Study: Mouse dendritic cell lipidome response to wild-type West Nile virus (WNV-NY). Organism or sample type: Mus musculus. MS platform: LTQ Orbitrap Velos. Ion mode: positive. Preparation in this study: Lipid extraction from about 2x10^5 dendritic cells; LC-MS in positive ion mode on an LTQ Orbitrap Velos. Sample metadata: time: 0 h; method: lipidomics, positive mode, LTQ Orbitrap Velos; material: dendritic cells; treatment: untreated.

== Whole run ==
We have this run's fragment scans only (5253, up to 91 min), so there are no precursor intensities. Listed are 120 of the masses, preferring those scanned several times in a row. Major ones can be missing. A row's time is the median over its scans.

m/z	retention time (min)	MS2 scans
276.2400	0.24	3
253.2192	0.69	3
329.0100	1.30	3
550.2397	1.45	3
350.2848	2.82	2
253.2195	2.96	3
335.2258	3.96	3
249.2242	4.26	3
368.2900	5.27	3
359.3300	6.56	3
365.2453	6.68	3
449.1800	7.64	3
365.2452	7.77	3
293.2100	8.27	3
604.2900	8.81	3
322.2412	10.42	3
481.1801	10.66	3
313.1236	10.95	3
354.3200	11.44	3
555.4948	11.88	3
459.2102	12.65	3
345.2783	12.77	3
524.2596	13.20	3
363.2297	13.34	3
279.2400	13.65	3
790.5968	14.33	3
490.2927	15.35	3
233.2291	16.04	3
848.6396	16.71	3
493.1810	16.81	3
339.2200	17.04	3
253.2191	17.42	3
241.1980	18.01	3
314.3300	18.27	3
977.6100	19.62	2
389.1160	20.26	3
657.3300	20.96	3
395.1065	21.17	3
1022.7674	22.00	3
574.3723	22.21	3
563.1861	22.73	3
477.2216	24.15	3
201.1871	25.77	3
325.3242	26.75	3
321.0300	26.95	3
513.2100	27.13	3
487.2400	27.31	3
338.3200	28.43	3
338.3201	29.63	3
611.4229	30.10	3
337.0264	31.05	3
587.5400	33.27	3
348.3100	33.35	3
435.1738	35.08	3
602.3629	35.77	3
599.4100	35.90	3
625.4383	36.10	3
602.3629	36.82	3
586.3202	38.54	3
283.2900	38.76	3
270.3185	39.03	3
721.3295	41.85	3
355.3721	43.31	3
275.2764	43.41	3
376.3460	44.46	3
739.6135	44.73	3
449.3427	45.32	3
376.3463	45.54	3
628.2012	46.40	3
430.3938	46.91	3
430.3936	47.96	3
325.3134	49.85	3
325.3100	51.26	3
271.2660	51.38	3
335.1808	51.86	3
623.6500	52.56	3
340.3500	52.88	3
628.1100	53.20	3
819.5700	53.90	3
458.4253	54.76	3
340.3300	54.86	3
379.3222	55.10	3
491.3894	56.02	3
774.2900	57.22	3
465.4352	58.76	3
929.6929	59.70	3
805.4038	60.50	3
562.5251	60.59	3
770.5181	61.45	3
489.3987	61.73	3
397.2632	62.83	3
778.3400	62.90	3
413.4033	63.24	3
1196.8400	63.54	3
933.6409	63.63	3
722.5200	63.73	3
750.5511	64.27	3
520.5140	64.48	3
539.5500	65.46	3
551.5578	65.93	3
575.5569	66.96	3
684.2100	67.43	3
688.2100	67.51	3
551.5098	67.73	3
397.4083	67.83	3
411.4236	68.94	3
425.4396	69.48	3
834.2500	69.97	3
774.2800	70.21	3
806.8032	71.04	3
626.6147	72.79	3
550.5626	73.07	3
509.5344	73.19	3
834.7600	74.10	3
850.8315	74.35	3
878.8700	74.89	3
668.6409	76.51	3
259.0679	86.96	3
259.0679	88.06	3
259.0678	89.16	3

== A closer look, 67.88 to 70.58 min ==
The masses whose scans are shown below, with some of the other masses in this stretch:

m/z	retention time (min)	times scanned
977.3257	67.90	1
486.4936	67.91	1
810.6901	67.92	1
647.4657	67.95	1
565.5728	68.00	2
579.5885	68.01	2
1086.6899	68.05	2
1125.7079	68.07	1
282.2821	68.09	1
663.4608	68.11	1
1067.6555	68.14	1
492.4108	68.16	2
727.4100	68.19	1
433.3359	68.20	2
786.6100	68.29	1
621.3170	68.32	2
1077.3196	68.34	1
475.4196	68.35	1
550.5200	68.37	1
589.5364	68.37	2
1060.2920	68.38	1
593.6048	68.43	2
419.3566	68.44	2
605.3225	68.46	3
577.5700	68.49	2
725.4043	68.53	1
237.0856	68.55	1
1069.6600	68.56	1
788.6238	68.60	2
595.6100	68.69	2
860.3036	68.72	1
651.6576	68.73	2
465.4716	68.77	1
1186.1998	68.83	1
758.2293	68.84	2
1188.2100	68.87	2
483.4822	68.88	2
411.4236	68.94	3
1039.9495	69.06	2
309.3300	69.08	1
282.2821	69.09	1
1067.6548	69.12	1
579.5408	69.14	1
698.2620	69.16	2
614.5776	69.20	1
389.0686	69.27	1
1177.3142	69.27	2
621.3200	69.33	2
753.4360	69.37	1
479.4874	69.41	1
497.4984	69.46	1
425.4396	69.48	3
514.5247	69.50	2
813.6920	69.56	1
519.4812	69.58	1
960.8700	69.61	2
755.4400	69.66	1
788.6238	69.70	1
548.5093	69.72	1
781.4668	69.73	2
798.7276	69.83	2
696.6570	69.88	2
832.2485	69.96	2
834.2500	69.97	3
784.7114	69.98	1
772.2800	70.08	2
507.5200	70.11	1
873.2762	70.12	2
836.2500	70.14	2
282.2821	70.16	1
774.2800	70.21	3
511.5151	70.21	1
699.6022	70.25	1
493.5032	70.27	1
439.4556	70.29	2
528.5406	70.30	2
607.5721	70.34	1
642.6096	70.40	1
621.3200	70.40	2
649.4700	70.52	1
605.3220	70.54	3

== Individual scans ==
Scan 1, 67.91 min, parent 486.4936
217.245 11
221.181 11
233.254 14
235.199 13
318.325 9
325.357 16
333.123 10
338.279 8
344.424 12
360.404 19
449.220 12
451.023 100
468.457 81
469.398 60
Best ion formula, uncertain: C30H64NO3+. This scan alone may not settle the call. Much of the strong signal is not assigned to this ion.

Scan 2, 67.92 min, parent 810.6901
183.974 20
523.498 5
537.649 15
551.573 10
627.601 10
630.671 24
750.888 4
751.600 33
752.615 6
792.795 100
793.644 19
Best ion formula, uncertain: C48H92NO8+. This scan alone may not settle the call. Much of the strong signal is not assigned to this ion.

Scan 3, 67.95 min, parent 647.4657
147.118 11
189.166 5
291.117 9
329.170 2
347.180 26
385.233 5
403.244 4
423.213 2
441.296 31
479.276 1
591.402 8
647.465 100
[M+H]+ of C42H63O3P; a weak lead is Irgafos 168, CC(C)(C)c1ccc(OP(Oc2ccc(C(C)(C)C)cc2C(C)(C)C)Oc2ccc(C(C)(C)C)cc2C(C)(C)C)c(C(C)(C)C)c1 or something close to it. Estimated probability 0.62.
Fragment ions:
  m/z 147.118 C11H15+
  m/z 189.166 C14H21+
  m/z 403.244 C24H36O3P+
  m/z 423.213 C26H32O3P+
  m/z 479.276 C30H40O3P+
  m/z 591.402 C38H56O3P+
  m/z 647.465 precursor
Possible structures for C42H63O3P [M+H]+ (probability):
  Irgafos 168, CC(C)(C)c1ccc(OP(Oc2ccc(C(C)(C)C)cc2C(C)(C)C)Oc2ccc(C(C)(C)C)cc2C(C)(C)C)c(C(C)(C)C)c1: 0.31
  tris(3,5-ditert-butylphenyl) phosphite, CC(C)(C)c1cc(OP(Oc2cc(C(C)(C)C)cc(C(C)(C)C)c2)Oc2cc(C(C)(C)C)cc(C(C)(C)C)c2)cc(C(C)(C)C)c1: 0.04
  other: 0.65

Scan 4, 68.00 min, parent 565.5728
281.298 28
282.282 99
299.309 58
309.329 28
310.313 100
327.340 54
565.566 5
Likely N-[2-(hexadecanoylamino)ethyl]octadecanamide, CCCCCCCCCCCCCCCCCC(=O)NCCNC(=O)CCCCCCCCCCCCCCC or a close isomer (C36H72N2O2, [M+H]+). Estimated probability 0.73.
Fragment ions:
  m/z 281.298 C18H37N2+
  m/z 282.282 C18H36NO+
  m/z 299.309 C18H39N2O+
  m/z 309.329 C20H41N2+
  m/z 310.313 C20H40NO+
  m/z 327.340 C20H43N2O+

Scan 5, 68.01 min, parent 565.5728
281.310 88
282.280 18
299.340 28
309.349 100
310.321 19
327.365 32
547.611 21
The ion is C36H73N2O2+. This scan alone may not settle the call.

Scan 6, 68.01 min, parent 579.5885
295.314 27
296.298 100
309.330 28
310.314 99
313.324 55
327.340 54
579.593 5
[M+H]+ of C37H74N2O2; a weak lead is N-[2-(heptadecanoylamino)ethyl]octadecanamide, CCCCCCCCCCCCCCCCCC(=O)NCCNC(=O)CCCCCCCCCCCCCCCC or something close to it. Estimated probability 0.66.
Fragment ions:
  m/z 295.314 C19H39N2+
  m/z 296.298 C19H38NO+
  m/z 309.330 C20H41N2+
  m/z 310.314 C20H40NO+
  m/z 313.324 C19H41N2O+
  m/z 327.340 C20H43N2O+
  m/z 579.593 precursor

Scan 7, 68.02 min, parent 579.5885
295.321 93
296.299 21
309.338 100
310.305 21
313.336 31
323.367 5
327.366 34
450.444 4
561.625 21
Best ion formula, uncertain: C37H75N2O2+.

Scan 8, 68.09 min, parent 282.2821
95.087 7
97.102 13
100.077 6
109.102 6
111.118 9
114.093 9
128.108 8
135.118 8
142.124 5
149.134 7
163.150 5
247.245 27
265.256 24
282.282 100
A weak lead: FA 18:1 amide, C18H35NO, [M+H]+. Estimated probability 0.53.
Fragment ions:
  m/z 95.087 C7H11+
  m/z 97.102 C7H13+
  m/z 100.077 C5H10NO+
  m/z 109.102 C8H13+
  m/z 111.118 C8H15+
  m/z 114.093 C6H12NO+
  m/z 128.108 C7H14NO+
  m/z 135.118 C10H15+
  m/z 142.124 C8H16NO+
  m/z 149.134 C11H17+
  m/z 247.245 C18H31+
  m/z 265.256 C18H33O+
  m/z 282.282 precursor

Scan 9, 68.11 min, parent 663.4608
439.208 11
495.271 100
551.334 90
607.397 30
Likely Tris(2,4-di-tert-butylphenyl)phosphate, CC(C)(C)c1ccc(OP(=O)(Oc2ccc(C(C)(C)C)cc2C(C)(C)C)Oc2ccc(C(C)(C)C)cc2C(C)(C)C)c(C(C)(C)C)c1 (C42H63O4P, [M+H]+). Estimated probability 0.80.
Fragment ions:
  m/z 439.208 C26H32O4P+
  m/z 495.271 C30H40O4P+
  m/z 551.334 C34H48O4P+
  m/z 607.397 C38H56O4P+
Possible structures for C42H63O4P [M+H]+ (probability):
  Tris(2,4-di-tert-butylphenyl)phosphate, CC(C)(C)c1ccc(OP(=O)(Oc2ccc(C(C)(C)C)cc2C(C)(C)C)Oc2ccc(C(C)(C)C)cc2C(C)(C)C)c(C(C)(C)C)c1: 0.80
  tris(3,5-ditert-butylphenyl) phosphate, CC(C)(C)c1cc(OP(=O)(Oc2cc(C(C)(C)C)cc(C(C)(C)C)c2)Oc2cc(C(C)(C)C)cc(C(C)(C)C)c2)cc(C(C)(C)C)c1: 0.04
  other: 0.16

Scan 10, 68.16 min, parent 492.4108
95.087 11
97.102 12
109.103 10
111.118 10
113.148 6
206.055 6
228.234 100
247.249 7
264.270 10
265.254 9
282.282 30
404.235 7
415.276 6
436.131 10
Fragments with one fitting formula: 111.118 C8H15+, 109.103 C8H13+, 97.102 C7H13+, 95.087 C7H11+. Ranked ion formulas (unconfirmed): C30H54NO4+, score 0.40.

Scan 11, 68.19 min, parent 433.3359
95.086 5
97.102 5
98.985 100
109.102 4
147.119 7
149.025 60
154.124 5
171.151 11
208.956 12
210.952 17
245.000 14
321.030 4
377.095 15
Fragments with one fitting formula: 147.119 C11H15+, 95.086 C7H11+.

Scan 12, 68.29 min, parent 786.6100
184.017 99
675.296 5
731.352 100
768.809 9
Best ion formula, uncertain: C44H85NO8P+.

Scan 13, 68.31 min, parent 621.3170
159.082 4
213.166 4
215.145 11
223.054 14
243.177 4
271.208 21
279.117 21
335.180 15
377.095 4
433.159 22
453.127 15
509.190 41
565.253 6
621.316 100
Ion C33H51O7P2+, likely [M+H]+ of C33H50O7P2; structure open. Estimated probability 0.96.
Fragment ions:
  m/z 159.082 C11H11O+
  m/z 213.166 C16H21+
  m/z 215.145 C15H19O+
  m/z 223.054 C11H12O3P+
  m/z 243.177 C17H23O+
  m/z 271.208 C19H27O+
  m/z 377.095 C15H23O7P2+
  m/z 433.159 C19H31O7P2+
  m/z 453.127 C21H27O7P2+
  m/z 509.190 C25H35O7P2+
  m/z 565.253 C29H43O7P2+
  m/z 621.316 precursor

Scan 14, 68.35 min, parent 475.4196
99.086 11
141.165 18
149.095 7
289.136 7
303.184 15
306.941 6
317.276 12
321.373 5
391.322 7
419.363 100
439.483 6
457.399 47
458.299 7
Best ion formula, uncertain: C31H55O3+. This scan alone may not settle the call. Much of the strong signal is not assigned to this ion.

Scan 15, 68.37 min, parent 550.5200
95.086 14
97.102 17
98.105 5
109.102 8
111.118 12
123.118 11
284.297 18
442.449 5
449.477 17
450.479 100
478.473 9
Fragments with one fitting formula: 123.118 C9H15+, 111.118 C8H15+, 109.102 C8H13+, 97.102 C7H13+, 95.086 C7H11+.

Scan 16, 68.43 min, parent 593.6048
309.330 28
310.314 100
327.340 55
Likely CCCCCCCCCCCCCCCCCC(=O)NCCNC(=O)CCCCCCCCCCCCCCCCC or a close isomer (C38H76N2O2, [M+H]+). Estimated probability 0.75.
Fragment ions:
  m/z 309.330 C20H41N2+
  m/z 310.314 C20H40NO+
  m/z 327.340 C20H43N2O+

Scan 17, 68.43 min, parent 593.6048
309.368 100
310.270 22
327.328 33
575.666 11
The ion is C38H77N2O2+. This scan alone may not settle the call. Much of the strong signal is not assigned to this ion.

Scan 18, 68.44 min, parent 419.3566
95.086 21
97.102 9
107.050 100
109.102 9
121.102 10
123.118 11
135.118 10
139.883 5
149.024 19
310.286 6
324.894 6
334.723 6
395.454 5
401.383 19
Ion C27H47O3+, likely [M+H]+ of C27H46O3; structure open. Estimated probability 0.96.
Fragment ions:
  m/z 95.086 C7H11+
  m/z 97.102 C7H13+
  m/z 107.050 C7H7O+
  m/z 109.102 C8H13+
  m/z 121.102 C9H13+
  m/z 123.118 C9H15+
  m/z 135.118 C10H15+
Possible structures for C27H46O3 [M+H]+ (probability):
  octadecyl 3-(4-hydroxyphenyl)propanoate, CCCCCCCCCCCCCCCCCCOC(=O)CCc1ccc(O)cc1: 0.33
  21-(4-hydroxyphenyl)henicosanoic acid, O=C(O)CCCCCCCCCCCCCCCCCCCCc1ccc(O)cc1: 0.03
  3-(4-octadecoxyphenyl)propanoic acid, CCCCCCCCCCCCCCCCCCOc1ccc(CCC(=O)O)cc1: 0.03
  other: 0.61

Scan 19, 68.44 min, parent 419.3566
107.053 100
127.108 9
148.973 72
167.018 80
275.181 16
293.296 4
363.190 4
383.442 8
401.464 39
The ion is C27H47O3+. This scan alone may not settle the call. Much of the strong signal is not assigned to this ion.

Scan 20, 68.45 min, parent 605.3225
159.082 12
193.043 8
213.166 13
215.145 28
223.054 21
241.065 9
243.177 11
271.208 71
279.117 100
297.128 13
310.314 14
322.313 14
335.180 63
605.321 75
Ion C33H51O6P2+, likely [M+H]+ of C33H50O6P2; structure open. This scan alone may not settle the call. Estimated probability 0.76.
Fragment ions:
  m/z 159.082 C11H11O+
  m/z 213.166 C16H21+
  m/z 215.145 C15H19O+
  m/z 223.054 C11H12O3P+
  m/z 243.177 C17H23O+
  m/z 271.208 C19H27O+
  m/z 605.321 precursor
Possible structures for C33H50O6P2 [M+H]+ (probability):
  Bis (2,4-di-tert-butylphenyl) pentaerythritol diphosphite, CC(C)(C)c1ccc(OP2OCC3(CO2)COP(Oc2ccc(C(C)(C)C)cc2C(C)(C)C)OC3)c(C(C)(C)C)c1: 0.37
  CC(C)(C)c1cccc(C(C)(C)C)c1OP1OCC2(CO1)COP(Oc1c(C(C)(C)C)cccc1C(C)(C)C)OC2: 0.05
  CC(C)(C)c1ccc(OP2COC3(CO2)COP(Oc2ccc(C(C)(C)C)cc2C(C)(C)C)OC3)c(C(C)(C)C)c1: 0.03
  other: 0.55

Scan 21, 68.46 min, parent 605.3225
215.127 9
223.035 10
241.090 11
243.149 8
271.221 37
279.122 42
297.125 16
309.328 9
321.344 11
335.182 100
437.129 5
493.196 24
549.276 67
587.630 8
Tentatively Bis (2,4-di-tert-butylphenyl) pentaerythritol diphosphite, CC(C)(C)c1ccc(OP2OCC3(CO2)COP(Oc2ccc(C(C)(C)C)cc2C(C)(C)C)OC3)c(C(C)(C)C)c1 (C33H50O6P2, [M+H]+). Estimated probability 0.52.
Fragment ions:
  m/z 241.090 C15H13O3+
  m/z 335.182 C19H28O3P+
  m/z 437.129 C21H27O6P2+
  m/z 493.196 C25H35O6P2+
Possible structures for C33H50O6P2 [M+H]+ (probability):
  Bis (2,4-di-tert-butylphenyl) pentaerythritol diphosphite, CC(C)(C)c1ccc(OP2OCC3(CO2)COP(Oc2ccc(C(C)(C)C)cc2C(C)(C)C)OC3)c(C(C)(C)C)c1: 0.52
  CC(C)(C)c1cccc(C(C)(C)C)c1OP1OCC2(CO1)COP(Oc1c(C(C)(C)C)cccc1C(C)(C)C)OC2: 0.07
  CC(C)(C)c1ccc(OP2COC3(CO2)COP(Oc2ccc(C(C)(C)C)cc2C(C)(C)C)OC3)c(C(C)(C)C)c1: 0.05
  other: 0.36

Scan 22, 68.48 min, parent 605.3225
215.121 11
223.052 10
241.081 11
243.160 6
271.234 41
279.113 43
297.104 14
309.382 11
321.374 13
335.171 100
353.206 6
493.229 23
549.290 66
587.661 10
Ion C33H51O6P2+, likely [M+H]+ of C33H50O6P2; structure open. This scan alone may not settle the call. Estimated probability 0.76.
Fragment ions:
  m/z 223.052 C4H17O6P2+
  m/z 279.113 C8H25O6P2+
  m/z 493.229 C26H39O5P2+
Possible structures for C33H50O6P2 [M+H]+ (probability):
  Bis (2,4-di-tert-butylphenyl) pentaerythritol diphosphite, CC(C)(C)c1ccc(OP2OCC3(CO2)COP(Oc2ccc(C(C)(C)C)cc2C(C)(C)C)OC3)c(C(C)(C)C)c1: 0.37
  CC(C)(C)c1cccc(C(C)(C)C)c1OP1OCC2(CO1)COP(Oc1c(C(C)(C)C)cccc1C(C)(C)C)OC2: 0.05
  CC(C)(C)c1ccc(OP2COC3(CO2)COP(Oc2ccc(C(C)(C)C)cc2C(C)(C)C)OC3)c(C(C)(C)C)c1: 0.03
  other: 0.55

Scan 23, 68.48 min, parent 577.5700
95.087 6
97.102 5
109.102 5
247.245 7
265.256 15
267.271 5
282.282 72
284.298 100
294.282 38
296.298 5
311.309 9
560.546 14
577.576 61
Ion C37H73N2O2+, likely [M+H]+ of C37H72N2O2; structure open. Estimated probability 0.86.
Fragment ions:
  m/z 95.087 C7H11+
  m/z 97.102 C7H13+
  m/z 109.102 C8H13+
  m/z 247.245 C18H31+
  m/z 265.256 C18H33O+
  m/z 267.271 C18H35O+
  m/z 282.282 C18H36NO+
  m/z 284.298 C18H38NO+
  m/z 294.282 C19H36NO+
  m/z 296.298 C19H38NO+
  m/z 311.309 C19H39N2O+
  m/z 560.546 C37H70NO2+
  m/z 577.576 precursor
Possible structures for C37H72N2O2 [M+H]+ (probability):
  CCCCCCCCC=CCCCCCCCC(=O)NCNC(=O)CCCCCCCCCCCCCCCCC (in silico): 0.12
  other: 0.88

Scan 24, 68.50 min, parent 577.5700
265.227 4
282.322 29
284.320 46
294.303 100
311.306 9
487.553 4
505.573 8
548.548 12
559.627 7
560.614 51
The ion is C37H73N2O2+. This scan alone may not settle the call.

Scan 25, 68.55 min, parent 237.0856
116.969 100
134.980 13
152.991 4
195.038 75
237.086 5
Likely calcium adduct ion: CaC8H21O3S+. Estimated probability 0.93.

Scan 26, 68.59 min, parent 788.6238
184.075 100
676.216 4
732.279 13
Level 3: PC 36:1 | C44H86NO8P | [M+H]+.
Fragment ions:
  m/z 184.075 C5H15NO4P+

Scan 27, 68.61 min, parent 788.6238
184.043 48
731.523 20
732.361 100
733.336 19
Best ion formula, uncertain: C44H87NO8P+. Much of the strong signal is not assigned to this ion.

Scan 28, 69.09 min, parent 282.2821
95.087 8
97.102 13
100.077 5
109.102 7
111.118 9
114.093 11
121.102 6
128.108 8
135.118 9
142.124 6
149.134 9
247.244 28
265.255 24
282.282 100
The ion is C18H36NO+. May be an in-source fragment. Estimated probability 1.00.
Fragment ions:
  m/z 95.087 C7H11+
  m/z 97.102 C7H13+
  m/z 100.077 C5H10NO+
  m/z 109.102 C8H13+
  m/z 111.118 C8H15+
  m/z 114.093 C6H12NO+
  m/z 121.102 C9H13+
  m/z 128.108 C7H14NO+
  m/z 135.118 C10H15+
  m/z 142.124 C8H16NO+
  m/z 149.134 C11H17+
  m/z 247.244 C18H31+
  m/z 265.255 C18H33O+
  m/z 282.282 precursor

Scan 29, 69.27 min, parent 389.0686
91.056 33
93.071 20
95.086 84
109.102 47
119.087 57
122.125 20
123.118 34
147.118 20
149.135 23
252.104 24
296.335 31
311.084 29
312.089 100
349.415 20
Fragments with one fitting formula: 149.135 C11H17+, 123.118 C9H15+, 119.087 C9H11+, 109.102 C8H13+, 95.086 C7H11+, 93.071 C7H9+, 91.056 C7H7+. Possible markers: 91.056 (benzyl or tropylium). Ranked ion formulas (unconfirmed): C14H17N2O9S+, score 0.39.

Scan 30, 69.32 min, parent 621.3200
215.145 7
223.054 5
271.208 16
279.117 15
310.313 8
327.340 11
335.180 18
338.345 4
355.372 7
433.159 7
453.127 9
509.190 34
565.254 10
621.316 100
Ion C33H51O7P2+, likely [M+H]+ of C33H50O7P2; structure open. Estimated probability 0.93. Likely class: Benzene and substituted derivatives.
Fragment ions:
  m/z 215.145 C15H19O+
  m/z 223.054 C11H12O3P+
  m/z 271.208 C19H27O+
  m/z 433.159 C19H31O7P2+
  m/z 453.127 C21H27O7P2+
  m/z 509.190 C25H35O7P2+
  m/z 565.254 C29H43O7P2+
  m/z 621.316 precursor

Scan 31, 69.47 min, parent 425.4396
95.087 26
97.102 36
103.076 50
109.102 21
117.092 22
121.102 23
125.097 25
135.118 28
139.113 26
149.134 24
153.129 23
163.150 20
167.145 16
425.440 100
The ion is C28H57O2+. Estimated probability 0.98.
Fragment ions:
  m/z 95.087 C7H11+
  m/z 97.102 C7H13+
  m/z 103.076 C5H11O2+
  m/z 109.102 C8H13+
  m/z 117.092 C6H13O2+
  m/z 121.102 C9H13+
  m/z 125.097 C8H13O+
  m/z 135.118 C10H15+
  m/z 139.113 C9H15O+
  m/z 149.134 C11H17+
  m/z 153.129 C10H17O+
  m/z 163.150 C12H19+
  m/z 167.145 C11H19O+
  m/z 425.440 precursor

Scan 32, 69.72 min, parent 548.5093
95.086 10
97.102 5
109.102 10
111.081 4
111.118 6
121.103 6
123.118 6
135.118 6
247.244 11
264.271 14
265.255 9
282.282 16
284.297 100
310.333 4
Fragments with one fitting formula: 135.118 C10H15+, 121.103 C9H13+, 111.118 C8H15+, 109.102 C8H13+, 97.102 C7H13+, 95.086 C7H11+. Ranked ion formulas (unconfirmed): C35H66NO3+, score 0.40.

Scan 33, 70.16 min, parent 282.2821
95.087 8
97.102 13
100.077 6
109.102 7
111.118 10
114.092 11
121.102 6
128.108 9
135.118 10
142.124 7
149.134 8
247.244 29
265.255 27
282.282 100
The ion is C18H36NO+. May be an in-source fragment. Estimated probability 1.00.
Fragment ions:
  m/z 95.087 C7H11+
  m/z 97.102 C7H13+
  m/z 100.077 C5H10NO+
  m/z 109.102 C8H13+
  m/z 111.118 C8H15+
  m/z 114.092 C6H12NO+
  m/z 121.102 C9H13+
  m/z 128.108 C7H14NO+
  m/z 135.118 C10H15+
  m/z 142.124 C8H16NO+
  m/z 149.134 C11H17+
  m/z 247.244 C18H31+
  m/z 265.255 C18H33O+
  m/z 282.282 precursor

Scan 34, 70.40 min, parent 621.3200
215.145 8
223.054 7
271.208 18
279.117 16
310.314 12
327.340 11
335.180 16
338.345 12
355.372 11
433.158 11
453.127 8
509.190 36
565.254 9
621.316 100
Ion C33H51O7P2+, likely [M+H]+ of C33H50O7P2; structure open. Estimated probability 0.92.
Fragment ions:
  m/z 215.145 C15H19O+
  m/z 223.054 C11H12O3P+
  m/z 271.208 C19H27O+
  m/z 433.158 C19H31O7P2+
  m/z 453.127 C21H27O7P2+
  m/z 509.190 C25H35O7P2+
  m/z 565.254 C29H43O7P2+
  m/z 621.316 precursor

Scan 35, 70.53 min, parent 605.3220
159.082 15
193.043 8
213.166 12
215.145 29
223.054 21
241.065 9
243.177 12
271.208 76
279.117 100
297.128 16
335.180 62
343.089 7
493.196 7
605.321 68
Bis (2,4-di-tert-butylphenyl) pentaerythritol diphosphite, CC(C)(C)c1ccc(OP2OCC3(CO2)COP(Oc2ccc(C(C)(C)C)cc2C(C)(C)C)OC3)c(C(C)(C)C)c1 or a close isomer (C33H50O6P2, [M+H]+). Estimated probability 0.90. Likely class: Benzene and substituted derivatives.
Fragment ions:
  m/z 159.082 C11H11O+
  m/z 213.166 C16H21+
  m/z 215.145 C15H19O+
  m/z 223.054 C11H12O3P+
  m/z 243.177 C17H23O+
  m/z 271.208 C19H27O+
  m/z 343.089 C15H21O5P2+
  m/z 493.196 C25H35O6P2+
  m/z 605.321 precursor
Possible structures for C33H50O6P2 [M+H]+ (probability):
  Bis (2,4-di-tert-butylphenyl) pentaerythritol diphosphite, CC(C)(C)c1ccc(OP2OCC3(CO2)COP(Oc2ccc(C(C)(C)C)cc2C(C)(C)C)OC3)c(C(C)(C)C)c1: 0.38
  other: 0.62

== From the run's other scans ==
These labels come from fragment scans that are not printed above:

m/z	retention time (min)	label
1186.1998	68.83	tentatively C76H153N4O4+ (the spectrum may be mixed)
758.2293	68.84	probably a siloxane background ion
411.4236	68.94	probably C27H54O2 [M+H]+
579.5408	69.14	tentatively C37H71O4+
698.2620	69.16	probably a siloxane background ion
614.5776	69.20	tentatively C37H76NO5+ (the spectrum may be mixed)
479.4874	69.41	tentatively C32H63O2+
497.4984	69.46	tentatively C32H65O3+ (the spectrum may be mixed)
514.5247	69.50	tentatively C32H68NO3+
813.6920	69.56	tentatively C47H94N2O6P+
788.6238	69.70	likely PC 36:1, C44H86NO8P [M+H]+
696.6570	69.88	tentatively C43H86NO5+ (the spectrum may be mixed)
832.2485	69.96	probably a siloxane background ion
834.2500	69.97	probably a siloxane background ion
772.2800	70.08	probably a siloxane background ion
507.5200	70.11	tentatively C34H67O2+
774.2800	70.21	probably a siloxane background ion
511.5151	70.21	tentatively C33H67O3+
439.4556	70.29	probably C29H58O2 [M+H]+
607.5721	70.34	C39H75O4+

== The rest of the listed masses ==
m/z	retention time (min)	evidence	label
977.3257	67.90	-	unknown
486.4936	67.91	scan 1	tentatively C30H64NO3+ (the spectrum may be mixed)
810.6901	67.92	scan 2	tentatively C48H92NO8+ (the spectrum may be mixed)
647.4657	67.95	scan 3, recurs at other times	tentatively Irgafos 168 or an isomer, C42H63O3P [M+H]+, usually a lab contaminant (perhaps background, or a peak's tail)
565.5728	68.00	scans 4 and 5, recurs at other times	likely N-[2-(hexadecanoylamino)ethyl]octadecanamide or an isomer, C36H72N2O2 [M+H]+, usually a lab contaminant (perhaps background, or a peak's tail)
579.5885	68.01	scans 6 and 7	tentatively N-[2-(heptadecanoylamino)ethyl]octadecanamide or an isomer, C37H74N2O2 [M+H]+, usually a lab contaminant
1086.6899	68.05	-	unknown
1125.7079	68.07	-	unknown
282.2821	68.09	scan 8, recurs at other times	tentatively FA 18:1 amide, C18H35NO [M+H]+, usually a lab contaminant (perhaps background, or a peak's tail)
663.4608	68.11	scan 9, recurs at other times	likely Tris(2,4-di-tert-butylphenyl)phosphate, C42H63O4P [M+H]+, usually a lab contaminant (perhaps background, or a peak's tail)
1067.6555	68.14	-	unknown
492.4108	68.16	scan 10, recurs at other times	unknown (perhaps background, or a peak's tail)
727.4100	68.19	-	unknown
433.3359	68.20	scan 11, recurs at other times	unknown (perhaps background, or a peak's tail)
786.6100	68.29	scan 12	tentatively C44H85NO8P+
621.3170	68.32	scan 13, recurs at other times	probably C33H50O7P2 [M+H]+ (perhaps background, or a peak's tail)
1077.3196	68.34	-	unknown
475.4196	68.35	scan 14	tentatively C31H55O3+ (the spectrum may be mixed)
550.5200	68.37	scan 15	unknown
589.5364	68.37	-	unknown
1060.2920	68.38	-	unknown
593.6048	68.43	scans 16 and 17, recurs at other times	likely CCCCCCCCCCCCCCCCCC(=O)NCCNC(=O)CCCCCCCCCCCCCCCCC or an isomer, C38H76N2O2 [M+H]+, usually a lab contaminant (perhaps background, or a peak's tail)
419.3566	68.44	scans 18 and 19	probably C27H46O3 [M+H]+
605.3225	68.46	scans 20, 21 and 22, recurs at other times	tentatively Bis (2,4-di-tert-butylphenyl) pentaerythritol diphosphite, C33H50O6P2 [M+H]+, usually a lab contaminant (perhaps background, or a peak's tail)
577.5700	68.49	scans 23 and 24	probably C37H72N2O2 [M+H]+
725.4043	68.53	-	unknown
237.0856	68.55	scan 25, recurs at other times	probably a calcium adduct ion (perhaps background, or a peak's tail)
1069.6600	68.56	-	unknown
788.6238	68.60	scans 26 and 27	PC 36:1, C44H86NO8P [M+H]+
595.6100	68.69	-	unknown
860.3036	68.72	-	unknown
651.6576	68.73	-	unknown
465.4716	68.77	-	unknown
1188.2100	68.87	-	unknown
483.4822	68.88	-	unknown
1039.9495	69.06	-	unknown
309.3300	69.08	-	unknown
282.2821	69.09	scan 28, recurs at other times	C18H36NO+ (perhaps background, or a peak's tail)
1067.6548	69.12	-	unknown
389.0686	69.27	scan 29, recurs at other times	unknown (perhaps background, or a peak's tail)
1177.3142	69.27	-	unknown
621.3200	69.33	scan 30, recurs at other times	probably C33H50O7P2 [M+H]+ (perhaps background, or a peak's tail)
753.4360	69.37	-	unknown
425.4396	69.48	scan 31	C28H57O2+
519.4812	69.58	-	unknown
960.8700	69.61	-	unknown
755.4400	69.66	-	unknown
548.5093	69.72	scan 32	unknown
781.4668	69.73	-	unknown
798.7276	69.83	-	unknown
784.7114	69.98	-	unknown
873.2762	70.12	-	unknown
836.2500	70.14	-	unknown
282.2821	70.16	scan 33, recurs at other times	C18H36NO+ (perhaps background, or a peak's tail)
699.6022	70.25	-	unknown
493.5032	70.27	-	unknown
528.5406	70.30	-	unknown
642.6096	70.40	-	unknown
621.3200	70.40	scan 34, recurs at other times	probably C33H50O7P2 [M+H]+ (perhaps background, or a peak's tail)
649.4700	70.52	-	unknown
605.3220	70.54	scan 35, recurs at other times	Bis (2,4-di-tert-butylphenyl) pentaerythritol diphosphite or an isomer, C33H50O6P2 [M+H]+, usually a lab contaminant (perhaps background, or a peak's tail)